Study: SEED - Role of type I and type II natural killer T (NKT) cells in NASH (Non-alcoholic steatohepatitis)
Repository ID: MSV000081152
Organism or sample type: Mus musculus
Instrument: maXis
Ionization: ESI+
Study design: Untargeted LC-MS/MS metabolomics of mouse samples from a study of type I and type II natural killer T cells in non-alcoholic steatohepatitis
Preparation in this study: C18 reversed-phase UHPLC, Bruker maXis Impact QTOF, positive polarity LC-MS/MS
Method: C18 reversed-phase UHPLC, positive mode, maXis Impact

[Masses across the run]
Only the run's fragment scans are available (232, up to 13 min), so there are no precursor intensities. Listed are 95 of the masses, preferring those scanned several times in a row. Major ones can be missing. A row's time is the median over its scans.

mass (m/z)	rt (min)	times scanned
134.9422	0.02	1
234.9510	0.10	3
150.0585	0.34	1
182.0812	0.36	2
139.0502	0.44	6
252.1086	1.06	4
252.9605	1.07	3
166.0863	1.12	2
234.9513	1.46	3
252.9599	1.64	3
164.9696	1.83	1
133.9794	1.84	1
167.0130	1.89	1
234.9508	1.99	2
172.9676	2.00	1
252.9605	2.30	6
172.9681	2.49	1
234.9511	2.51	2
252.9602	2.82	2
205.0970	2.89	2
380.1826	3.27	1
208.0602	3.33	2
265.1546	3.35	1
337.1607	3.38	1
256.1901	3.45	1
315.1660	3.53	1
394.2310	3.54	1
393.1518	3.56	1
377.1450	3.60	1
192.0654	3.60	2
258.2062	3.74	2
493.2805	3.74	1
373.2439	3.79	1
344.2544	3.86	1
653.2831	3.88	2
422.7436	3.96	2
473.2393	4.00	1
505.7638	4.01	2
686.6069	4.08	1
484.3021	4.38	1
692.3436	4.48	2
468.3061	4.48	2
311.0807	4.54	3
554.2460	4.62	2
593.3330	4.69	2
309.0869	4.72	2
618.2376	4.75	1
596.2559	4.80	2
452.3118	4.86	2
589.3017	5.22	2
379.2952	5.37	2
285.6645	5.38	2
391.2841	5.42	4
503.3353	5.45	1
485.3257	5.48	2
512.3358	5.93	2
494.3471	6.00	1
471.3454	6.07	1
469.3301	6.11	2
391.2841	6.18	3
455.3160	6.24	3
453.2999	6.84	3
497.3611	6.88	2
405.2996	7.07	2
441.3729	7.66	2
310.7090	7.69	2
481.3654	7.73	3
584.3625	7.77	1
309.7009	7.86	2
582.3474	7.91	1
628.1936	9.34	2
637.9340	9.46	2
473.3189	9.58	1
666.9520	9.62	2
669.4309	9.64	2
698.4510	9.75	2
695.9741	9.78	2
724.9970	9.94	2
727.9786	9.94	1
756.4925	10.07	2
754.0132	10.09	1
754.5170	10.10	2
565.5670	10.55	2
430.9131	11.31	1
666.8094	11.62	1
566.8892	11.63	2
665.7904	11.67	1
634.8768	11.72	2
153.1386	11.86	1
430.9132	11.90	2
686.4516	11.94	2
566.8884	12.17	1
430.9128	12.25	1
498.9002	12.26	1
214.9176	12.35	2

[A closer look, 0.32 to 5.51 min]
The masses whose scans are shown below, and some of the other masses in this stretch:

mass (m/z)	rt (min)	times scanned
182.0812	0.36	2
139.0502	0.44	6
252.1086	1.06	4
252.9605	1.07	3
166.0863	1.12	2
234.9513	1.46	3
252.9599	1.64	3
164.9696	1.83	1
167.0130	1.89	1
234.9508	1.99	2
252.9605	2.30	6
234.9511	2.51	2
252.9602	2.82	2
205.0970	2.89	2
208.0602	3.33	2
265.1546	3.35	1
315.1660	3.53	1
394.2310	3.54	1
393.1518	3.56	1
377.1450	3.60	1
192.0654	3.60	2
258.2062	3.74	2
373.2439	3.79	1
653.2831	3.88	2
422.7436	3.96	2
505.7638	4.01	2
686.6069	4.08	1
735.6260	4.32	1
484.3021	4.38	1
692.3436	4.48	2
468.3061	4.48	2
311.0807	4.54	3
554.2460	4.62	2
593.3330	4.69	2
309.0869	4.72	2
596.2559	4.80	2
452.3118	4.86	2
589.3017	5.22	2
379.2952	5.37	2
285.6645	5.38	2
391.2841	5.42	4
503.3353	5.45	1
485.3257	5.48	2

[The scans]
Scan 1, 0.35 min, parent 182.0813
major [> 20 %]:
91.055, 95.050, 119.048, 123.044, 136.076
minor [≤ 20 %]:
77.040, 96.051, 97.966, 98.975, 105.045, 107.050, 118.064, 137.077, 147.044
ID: C9H11NO3, seen as [M+H]+. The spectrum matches Tyrosine, NC(Cc1ccc(O)cc1)C(=O)O (MSI level 2). Alternative with the same formula: 3-Hydroxyphenylalanine (NC(Cc1cccc(O)c1)C(=O)O).
Assigned peaks: 77.040 C6H5+; 91.055 C7H7+; 95.050 C6H7O+; 107.050 C7H7O+; 119.048 C8H7O+; 123.044 C7H7O2+; 136.076 C8H10NO+; 147.044 C9H7O2+

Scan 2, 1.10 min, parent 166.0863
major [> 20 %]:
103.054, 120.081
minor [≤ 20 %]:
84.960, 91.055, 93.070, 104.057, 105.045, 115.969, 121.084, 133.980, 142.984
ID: [M+H]+ of C9H11NO2: Phenylalanine, NC(Cc1ccccc1)C(=O)O. Confidence 0.91.
Assigned peaks: 91.055 C7H7+ benzyl/tropylium; 93.070 C7H9+ from *Cc1ccccc1; 103.054 C8H7+; 120.081 C8H10N+ phenylalanine immonium
Structure candidates for C9H11NO2 [M+H]+, most likely first: Phenylalanine, NC(Cc1ccccc1)C(=O)O, p=0.91; other, p=0.09

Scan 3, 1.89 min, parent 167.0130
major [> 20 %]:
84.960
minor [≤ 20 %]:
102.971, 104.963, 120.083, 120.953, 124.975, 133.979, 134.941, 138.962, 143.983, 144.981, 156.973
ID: Likely inorganic or metal-containing ion. Confidence 0.80.

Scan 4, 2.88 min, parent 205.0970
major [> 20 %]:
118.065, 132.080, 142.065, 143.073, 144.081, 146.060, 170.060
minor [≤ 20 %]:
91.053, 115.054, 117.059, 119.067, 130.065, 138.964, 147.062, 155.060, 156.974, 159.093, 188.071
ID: Neutral formula C11H12N2O2 ([M+H]+); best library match Tryptophan, SMILES NC(Cc1c[nH]c2ccccc12)C(=O)O.
Assigned peaks: 115.054 C9H7+; 118.065 C8H8N+ from *c1c[nH]c2ccccc12; 130.065 C9H8N+ indolylmethyl (quinolinium); 132.080 C9H10N+ from *Cc1c[nH]c2ccccc12; 142.065 C10H8N+; 143.073 C10H9N+•; 144.081 C10H10N+; 146.060 C9H8NO+; 170.060 C11H8NO+; 188.071 C11H10NO2+

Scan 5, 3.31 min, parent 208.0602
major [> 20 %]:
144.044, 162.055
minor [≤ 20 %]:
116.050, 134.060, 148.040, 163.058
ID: Likely formula C10H9NO4 ([M+H]+, ion C10H10NO4+). Confidence 1.00.
Assigned peaks: 116.050 C8H6N+; 134.060 C8H8NO+; 144.044 C9H6NO+; 162.055 C9H8NO2+
Structure candidates for C10H9NO4 [M+H]+, most likely first: 2-(7-hydroxy-2-oxo-1,3-dihydroindol-3-yl)acetic acid, O=C(O)CC1C(=O)Nc2c(O)cccc21, p=0.14; 2-(6-hydroxy-2-oxo-1,3-dihydroindol-3-yl)acetic acid, O=C(O)CC1C(=O)Nc2cc(O)ccc21, p=0.05; 2-(5-hydroxy-2-oxo-1,3-dihydroindol-3-yl)acetic acid, O=C(O)CC1C(=O)Nc2ccc(O)cc21 (in silico), p=0.03; other, p=0.78

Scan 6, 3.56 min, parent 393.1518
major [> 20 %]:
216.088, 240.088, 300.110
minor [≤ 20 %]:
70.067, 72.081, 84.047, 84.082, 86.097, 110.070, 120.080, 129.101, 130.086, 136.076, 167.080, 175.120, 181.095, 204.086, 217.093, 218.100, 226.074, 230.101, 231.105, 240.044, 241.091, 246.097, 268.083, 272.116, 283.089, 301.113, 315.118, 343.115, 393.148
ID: [M+H]+ of C16H20N6O6; best candidate, uncertain: COC(=O)NC(C(=O)OC)C(O)Cc1c(C)nc2n(C)c3nc[nH]c3c(=O)n12. Confidence 0.62.
Assigned peaks: 72.081 C4H10N+; 86.097 C5H12N+; 120.080 C8H10N+; 130.086 C6H12NO2+; 136.076 C8H10NO+; 204.086 C8H14NO5+; 216.088 C10H10N5O+; 240.088 C12H10N5O+; 246.097 C10H16NO6+; 268.083 C13H10N5O2+; 300.110 C14H14N5O3+; 343.115 C15H15N6O4+; 393.148 precursor
Structure candidates for C16H20N6O6 [M+H]+, most likely first: COC(=O)NC(C(=O)OC)C(O)Cc1c(C)nc2n(C)c3nc[nH]c3c(=O)n12, p=0.62; COC(=O)NC(CC(O)c1c(C)nc2n(C)c3nc[nH]c3c(=O)n12)C(=O)OC (in silico), p=0.03; other, p=0.35

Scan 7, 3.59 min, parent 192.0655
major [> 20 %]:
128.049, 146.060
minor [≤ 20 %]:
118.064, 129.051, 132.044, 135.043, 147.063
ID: Level 2: (2-oxo-2,3-dihydro-1H-indol-3-yl)acetic acid | C10H9NO3 | [M+H]+ | O=C(O)CC1C(=O)Nc2ccccc21 Alternative with the same formula: 2-oxo-1,2,3,4-tetrahydroquinoline-4-carboxylic acid (O=C1CC(C(=O)O)c2ccccc2N1).
Assigned peaks: 128.049 C9H6N+; 132.044 C8H6NO+; 146.060 C9H8NO+

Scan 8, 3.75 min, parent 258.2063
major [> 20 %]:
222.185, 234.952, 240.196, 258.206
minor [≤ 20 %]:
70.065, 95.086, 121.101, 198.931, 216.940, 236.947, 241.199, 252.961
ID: Likely formula C14H27NO3 ([M+H]+, ion C14H28NO3+). Confidence 0.97.
Assigned peaks: 70.065 C4H8N+; 95.086 C7H11+; 121.101 C9H13+; 222.185 C14H24NO+; 240.196 C14H26NO2+; 258.206 precursor

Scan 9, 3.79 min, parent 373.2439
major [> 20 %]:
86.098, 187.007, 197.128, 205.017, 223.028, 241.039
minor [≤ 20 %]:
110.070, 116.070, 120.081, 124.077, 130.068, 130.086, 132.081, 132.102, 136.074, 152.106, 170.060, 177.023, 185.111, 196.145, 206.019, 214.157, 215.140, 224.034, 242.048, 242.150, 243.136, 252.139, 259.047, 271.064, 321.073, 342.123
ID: Ion formula C17H33N4O5+; adduct and structure open. This scan alone may not settle the call.

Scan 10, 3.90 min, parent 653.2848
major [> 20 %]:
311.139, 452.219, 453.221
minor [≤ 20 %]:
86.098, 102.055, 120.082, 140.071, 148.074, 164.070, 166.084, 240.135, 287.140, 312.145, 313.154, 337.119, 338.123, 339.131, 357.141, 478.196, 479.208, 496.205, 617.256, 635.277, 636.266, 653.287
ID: Best formula C28H38F2N8O8 as [M+H]+; not identified further.
Assigned peaks: 102.055 C4H8NO2+; 635.277 C28H37F2N8O7+; 653.287 precursor

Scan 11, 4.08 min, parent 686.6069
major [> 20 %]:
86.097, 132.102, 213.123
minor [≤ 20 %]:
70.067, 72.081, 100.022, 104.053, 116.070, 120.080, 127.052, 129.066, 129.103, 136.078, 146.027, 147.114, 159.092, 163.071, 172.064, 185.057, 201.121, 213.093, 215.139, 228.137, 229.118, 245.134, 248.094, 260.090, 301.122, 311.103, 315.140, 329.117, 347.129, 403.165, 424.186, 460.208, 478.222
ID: By mass alone: 159.092 C10H11N2+, 129.066 C5H9N2O2+, 120.080 C8H10N+, 116.070 C5H10NO2+, 72.081 C4H10N+. Formula: undetermined. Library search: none.

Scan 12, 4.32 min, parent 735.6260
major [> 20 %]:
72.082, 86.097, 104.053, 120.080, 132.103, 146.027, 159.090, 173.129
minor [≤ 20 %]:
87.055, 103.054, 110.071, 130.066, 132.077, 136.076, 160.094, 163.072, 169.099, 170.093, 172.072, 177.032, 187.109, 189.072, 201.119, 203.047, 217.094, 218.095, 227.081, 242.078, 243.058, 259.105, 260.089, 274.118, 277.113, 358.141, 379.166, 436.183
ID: By mass alone: 173.129 C8H17N2O2+, 172.072 C6H10N3O3+, 170.093 C7H12N3O2+, 136.076 C8H10NO+, 120.080 C8H10N+, 110.071 C5H8N3+, 103.054 C8H7+, 87.055 C3H7N2O+, 86.097 C5H12N+. Commonly read as 120.080 (phenylalanine immonium), 86.097 (leucine or isoleucine immonium), though other structures fit. Formula: undetermined. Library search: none.

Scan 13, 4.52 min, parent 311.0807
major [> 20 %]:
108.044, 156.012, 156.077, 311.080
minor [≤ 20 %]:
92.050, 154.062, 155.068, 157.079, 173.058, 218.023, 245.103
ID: Neutral formula C12H14N4O4S ([M+H]+); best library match Sulfadimethoxine, SMILES COc1cc(NS(=O)(=O)c2ccc(N)cc2)nc(OC)n1. The spectrum does not separate it from Sulfadoxine (COc1ncnc(NS(=O)(=O)c2ccc(N)cc2)c1OC).
Assigned peaks: 92.050 C6H6N+; 108.044 C6H6NO+; 154.062 C6H8N3O2+; 156.012 C6H6NO2S+; 156.077 C6H10N3O2+; 218.023 C6H8N3O4S+; 245.103 C12H13N4O2+; 311.080 precursor

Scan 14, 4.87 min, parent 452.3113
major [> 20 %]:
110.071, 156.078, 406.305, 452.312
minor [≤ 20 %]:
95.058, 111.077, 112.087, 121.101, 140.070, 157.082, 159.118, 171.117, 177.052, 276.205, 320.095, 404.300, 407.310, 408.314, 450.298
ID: Likely formula C24H41N3O5 ([M+H]+, ion C24H42N3O5+). Confidence 0.93.
Assigned peaks: 110.071 C5H8N3+; 112.087 C5H10N3+; 121.101 C9H13+; 140.070 C7H10NO2+; 171.117 C13H15+; 452.312 precursor
Structure candidates for C24H41N3O5 [M+H]+, most likely first: O=C(O)CCCCCCCCCCCCCCCCC(=O)NC(Cc1cnc[nH]1)C(=O)O (in silico), p=0.12; O=C(CCCCCCCC1OC1CCCCCCCCO)NC(Cc1cnc[nH]1)C(=O)O (in silico), p=0.04; other, p=0.84

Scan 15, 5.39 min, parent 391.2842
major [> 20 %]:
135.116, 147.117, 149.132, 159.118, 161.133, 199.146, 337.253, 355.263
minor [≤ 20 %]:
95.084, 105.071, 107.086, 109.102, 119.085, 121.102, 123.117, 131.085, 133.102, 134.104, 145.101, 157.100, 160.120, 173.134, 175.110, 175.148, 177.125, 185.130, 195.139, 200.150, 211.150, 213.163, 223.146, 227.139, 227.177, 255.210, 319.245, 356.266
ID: Likely formula C24H38O4 ([M+H]+, ion C24H39O4+). Confidence 0.79.
Assigned peaks: 105.071 C8H9+; 107.086 C8H11+; 109.102 C8H13+; 119.085 C9H11+; 121.102 C9H13+; 123.117 C9H15+; 133.102 C10H13+; 135.116 C10H15+; 145.101 C11H13+; 147.117 C11H15+; 149.132 C11H17+; 159.118 C12H15+; 161.133 C12H17+; 175.148 C13H19+; 195.139 C12H19O2+; 213.163 C16H21+; 255.210 C19H27+; 337.253 C24H33O+; 355.263 C24H35O2+
Structure candidates, most likely first: CC(CCC(=O)O)C1CCC2C3CC(=O)C4CC(O)CCC4(C)C3CCC12C as [M+H]+, p=0.16; 3beta,7beta-Dihydroxychol-5-en-24-oic Acid, CC(CCC(=O)O)C1CCC2C3C(O)C=C4CC(O)CCC4(C)C3CCC12C as [M+H]+, p=0.06; Muricholic acid, CC(CCC(=O)O)C1CCC2C3C(O)C(O)C4CC(O)CCC4(C)C3CCC12C as [M+H-H2O]+, p=0.04; 12alpha-hydroxy-3-oxo-5beta-cholan-24-oate, CC(CCC(=O)O)C1CCC2C3CCC4CC(=O)CCC4(C)C3CC(O)C12C as [M+H]+, p=0.04; other, p=0.70

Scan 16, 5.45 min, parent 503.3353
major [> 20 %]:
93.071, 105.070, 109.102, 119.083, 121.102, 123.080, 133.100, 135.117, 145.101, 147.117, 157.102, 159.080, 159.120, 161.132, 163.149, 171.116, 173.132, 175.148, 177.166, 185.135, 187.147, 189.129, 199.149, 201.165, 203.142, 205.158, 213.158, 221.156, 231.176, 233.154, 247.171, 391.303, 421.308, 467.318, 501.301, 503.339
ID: [M+H]+ of C30H46O6; probably ilexgeninA, CC1CCC2(C(=O)O)CCC3(C)C(=CCC4C5(C)CCC(O)C(C)(C(=O)O)C5CCC43C)C2C1(C)O or a near isomer. Confidence 0.70. Likely class: Prenol lipids.
Assigned peaks: 105.070 C8H9+; 109.102 C8H13+; 123.080 C8H11O+; 133.100 C10H13+; 135.117 C10H15+; 145.101 C11H13+; 147.117 C11H15+; 157.102 C12H13+; 159.080 C11H11O+; 161.132 C12H17+; 163.149 C12H19+; 171.116 C13H15+; 173.132 C13H17+; 175.148 C13H19+; 187.147 C14H19+; 201.165 C15H21+; 203.142 C14H19O+; 205.158 C14H21O+; 233.154 C15H21O2+; 503.339 precursor
Structure candidates for C30H46O6 [M+H]+, most likely first: ilexgeninA, CC1CCC2(C(=O)O)CCC3(C)C(=CCC4C5(C)CCC(O)C(C)(C(=O)O)C5CCC43C)C2C1(C)O, p=0.11; 16-Hydroxygypsogenic acid, CC1(C)CCC2(C(=O)O)C(O)CC3(C)C(=CCC4C5(C)CCC(O)C(C)(C(=O)O)C5CCC43C)C2C1, p=0.05; other, p=0.84

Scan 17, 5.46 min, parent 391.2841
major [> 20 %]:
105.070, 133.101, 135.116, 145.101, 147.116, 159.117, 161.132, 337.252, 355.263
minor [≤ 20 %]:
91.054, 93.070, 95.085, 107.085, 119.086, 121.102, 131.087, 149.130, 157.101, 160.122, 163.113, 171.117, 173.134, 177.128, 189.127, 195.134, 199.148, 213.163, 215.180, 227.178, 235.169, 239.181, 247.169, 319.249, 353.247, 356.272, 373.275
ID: Likely formula C24H38O4 ([M+H]+, ion C24H39O4+). Confidence 0.79.
Assigned peaks: 91.054 C7H7+; 93.070 C7H9+; 95.085 C7H11+; 105.070 C8H9+; 107.085 C8H11+; 119.086 C9H11+; 121.102 C9H13+; 133.101 C10H13+; 135.116 C10H15+; 145.101 C11H13+; 147.116 C11H15+; 157.101 C12H13+; 159.117 C12H15+; 161.132 C12H17+; 171.117 C13H15+; 177.128 C12H17O+; 189.127 C13H17O+; 199.148 C15H19+; 215.180 C16H23+; 235.169 C15H23O2+; 247.169 C16H23O2+; 337.252 C24H33O+; 355.263 C24H35O2+; 356.272 C24H36O2+•; 373.275 C24H37O3+
Structure candidates, most likely first: CC(CCC(=O)O)C1CCC2C3CC(=O)C4CC(O)CCC4(C)C3CCC12C as [M+H]+, p=0.16; 3beta,7beta-Dihydroxychol-5-en-24-oic Acid, CC(CCC(=O)O)C1CCC2C3C(O)C=C4CC(O)CCC4(C)C3CCC12C as [M+H]+, p=0.06; Muricholic acid, CC(CCC(=O)O)C1CCC2C3C(O)C(O)C4CC(O)CCC4(C)C3CCC12C as [M+H-H2O]+, p=0.04; 12alpha-hydroxy-3-oxo-5beta-cholan-24-oate, CC(CCC(=O)O)C1CCC2C3CCC4CC(=O)CCC4(C)C3CC(O)C12C as [M+H]+, p=0.04; other, p=0.70

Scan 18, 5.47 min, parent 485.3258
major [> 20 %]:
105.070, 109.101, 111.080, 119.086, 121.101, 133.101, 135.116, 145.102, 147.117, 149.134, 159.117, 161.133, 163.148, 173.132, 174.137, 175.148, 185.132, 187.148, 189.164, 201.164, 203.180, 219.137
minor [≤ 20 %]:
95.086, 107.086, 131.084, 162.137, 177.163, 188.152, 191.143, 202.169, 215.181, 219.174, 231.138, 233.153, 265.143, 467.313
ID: Elutes with scan 16, and together they fit one molecule, C30H46O6, as [M+H]+ there and [M+H-H2O]+ here. The ion is then C30H45O5+.
Assigned peaks: 95.086 C7H11+; 105.070 C8H9+; 107.086 C8H11+; 109.101 C8H13+; 111.080 C7H11O+; 119.086 C9H11+; 121.101 C9H13+; 133.101 C10H13+; 135.116 C10H15+; 145.102 C11H13+; 147.117 C11H15+; 159.117 C12H15+; 161.133 C12H17+; 163.148 C12H19+; 173.132 C13H17+; 175.148 C13H19+; 177.163 C13H21+; 185.132 C14H17+; 187.148 C14H19+; 189.164 C14H21+; 191.143 C13H19O+; 201.164 C15H21+; 203.180 C15H23+; 219.137 C14H19O2+; 219.174 C15H23O+; 231.138 C15H19O2+; 233.153 C15H21O2+; 265.143 C15H21O4+

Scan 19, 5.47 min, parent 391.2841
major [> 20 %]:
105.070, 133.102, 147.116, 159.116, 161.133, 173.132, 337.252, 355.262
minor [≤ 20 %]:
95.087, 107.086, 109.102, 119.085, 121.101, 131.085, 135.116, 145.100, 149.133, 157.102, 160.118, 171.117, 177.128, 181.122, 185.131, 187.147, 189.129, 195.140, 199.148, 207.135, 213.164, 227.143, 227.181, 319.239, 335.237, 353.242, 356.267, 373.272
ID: Likely formula C24H38O4 ([M+H]+, ion C24H39O4+). Confidence 0.80.
Assigned peaks: 105.070 C8H9+; 107.086 C8H11+; 109.102 C8H13+; 119.085 C9H11+; 121.101 C9H13+; 131.085 C10H11+; 133.102 C10H13+; 135.116 C10H15+; 147.116 C11H15+; 149.133 C11H17+; 157.102 C12H13+; 159.116 C12H15+; 161.133 C12H17+; 171.117 C13H15+; 173.132 C13H17+; 177.128 C12H17O+; 181.122 C11H17O2+; 187.147 C14H19+; 199.148 C15H19+; 213.164 C16H21+; 337.252 C24H33O+; 355.262 C24H35O2+; 373.272 C24H37O3+
Structure candidates, most likely first: CC(CCC(=O)O)C1CCC2C3CC(=O)C4CC(O)CCC4(C)C3CCC12C as [M+H]+, p=0.16; 3beta,7beta-Dihydroxychol-5-en-24-oic Acid, CC(CCC(=O)O)C1CCC2C3C(O)C=C4CC(O)CCC4(C)C3CCC12C as [M+H]+, p=0.06; Muricholic acid, CC(CCC(=O)O)C1CCC2C3C(O)C(O)C4CC(O)CCC4(C)C3CCC12C as [M+H-H2O]+, p=0.04; 12alpha-hydroxy-3-oxo-5beta-cholan-24-oate, CC(CCC(=O)O)C1CCC2C3CCC4CC(=O)CCC4(C)C3CC(O)C12C as [M+H]+, p=0.04; other, p=0.70

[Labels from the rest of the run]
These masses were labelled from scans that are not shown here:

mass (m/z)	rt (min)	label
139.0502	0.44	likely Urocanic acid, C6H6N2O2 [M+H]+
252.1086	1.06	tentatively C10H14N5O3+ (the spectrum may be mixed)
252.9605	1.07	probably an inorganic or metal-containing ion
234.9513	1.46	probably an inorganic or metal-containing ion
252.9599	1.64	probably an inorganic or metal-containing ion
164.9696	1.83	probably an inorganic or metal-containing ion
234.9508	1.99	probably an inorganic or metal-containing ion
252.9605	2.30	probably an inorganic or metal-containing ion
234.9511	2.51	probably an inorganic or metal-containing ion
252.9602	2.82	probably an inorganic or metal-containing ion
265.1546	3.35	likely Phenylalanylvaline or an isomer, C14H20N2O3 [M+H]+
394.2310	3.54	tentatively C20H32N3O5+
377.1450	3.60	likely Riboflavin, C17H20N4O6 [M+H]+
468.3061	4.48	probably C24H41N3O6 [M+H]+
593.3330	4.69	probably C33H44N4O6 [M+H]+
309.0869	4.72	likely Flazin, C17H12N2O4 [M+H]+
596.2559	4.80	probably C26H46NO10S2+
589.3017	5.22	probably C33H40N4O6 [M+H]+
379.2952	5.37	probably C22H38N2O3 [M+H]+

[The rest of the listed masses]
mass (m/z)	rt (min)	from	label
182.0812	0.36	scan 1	putatively Tyrosine or an isomer, C9H11NO3 [M+H]+
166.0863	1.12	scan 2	Phenylalanine, C9H11NO2 [M+H]+
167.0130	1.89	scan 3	probably an inorganic or metal-containing ion
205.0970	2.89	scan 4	putatively Tryptophan, C11H12N2O2 [M+H]+
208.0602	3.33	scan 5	probably C10H9NO4 [M+H]+
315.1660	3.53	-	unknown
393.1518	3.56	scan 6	tentatively COC(=O)NC(C(=O)OC)C(O)Cc1c(C)nc2n(C)c3nc[nH]c3c(=O)n12, C16H20N6O6 [M+H]+
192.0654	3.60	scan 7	putatively (2-oxo-2,3-dihydro-1H-indol-3-yl)acetic acid or an isomer, C10H9NO3 [M+H]+
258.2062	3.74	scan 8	probably C14H27NO3 [M+H]+
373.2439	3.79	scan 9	probably C17H33N4O5+
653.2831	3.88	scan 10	probably C28H38F2N8O8 [M+H]+
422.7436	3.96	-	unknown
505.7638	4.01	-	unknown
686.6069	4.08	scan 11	unknown
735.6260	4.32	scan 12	unknown
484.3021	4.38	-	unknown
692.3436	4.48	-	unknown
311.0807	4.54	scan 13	putatively Sulfadimethoxine or an isomer, C12H14N4O4S [M+H]+, often an added standard
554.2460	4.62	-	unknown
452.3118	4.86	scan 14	probably C24H41N3O5 [M+H]+
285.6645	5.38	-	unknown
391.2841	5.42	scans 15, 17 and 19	probably C24H38O4 [M+H]+
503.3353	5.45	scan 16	likely ilexgeninA or an isomer, C30H46O6 [M+H]+
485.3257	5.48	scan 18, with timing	probably [M+H-H2O]+ of the molecule that gives 503.3353 (likely ilexgeninA or an isomer)

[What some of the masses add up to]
- At 5.45 min, 2 masses probably come from one molecule, likely ilexgeninA or an isomer (C30H46O6): 503.3353 [M+H]+ and 485.3257 [M+H-H2O]+.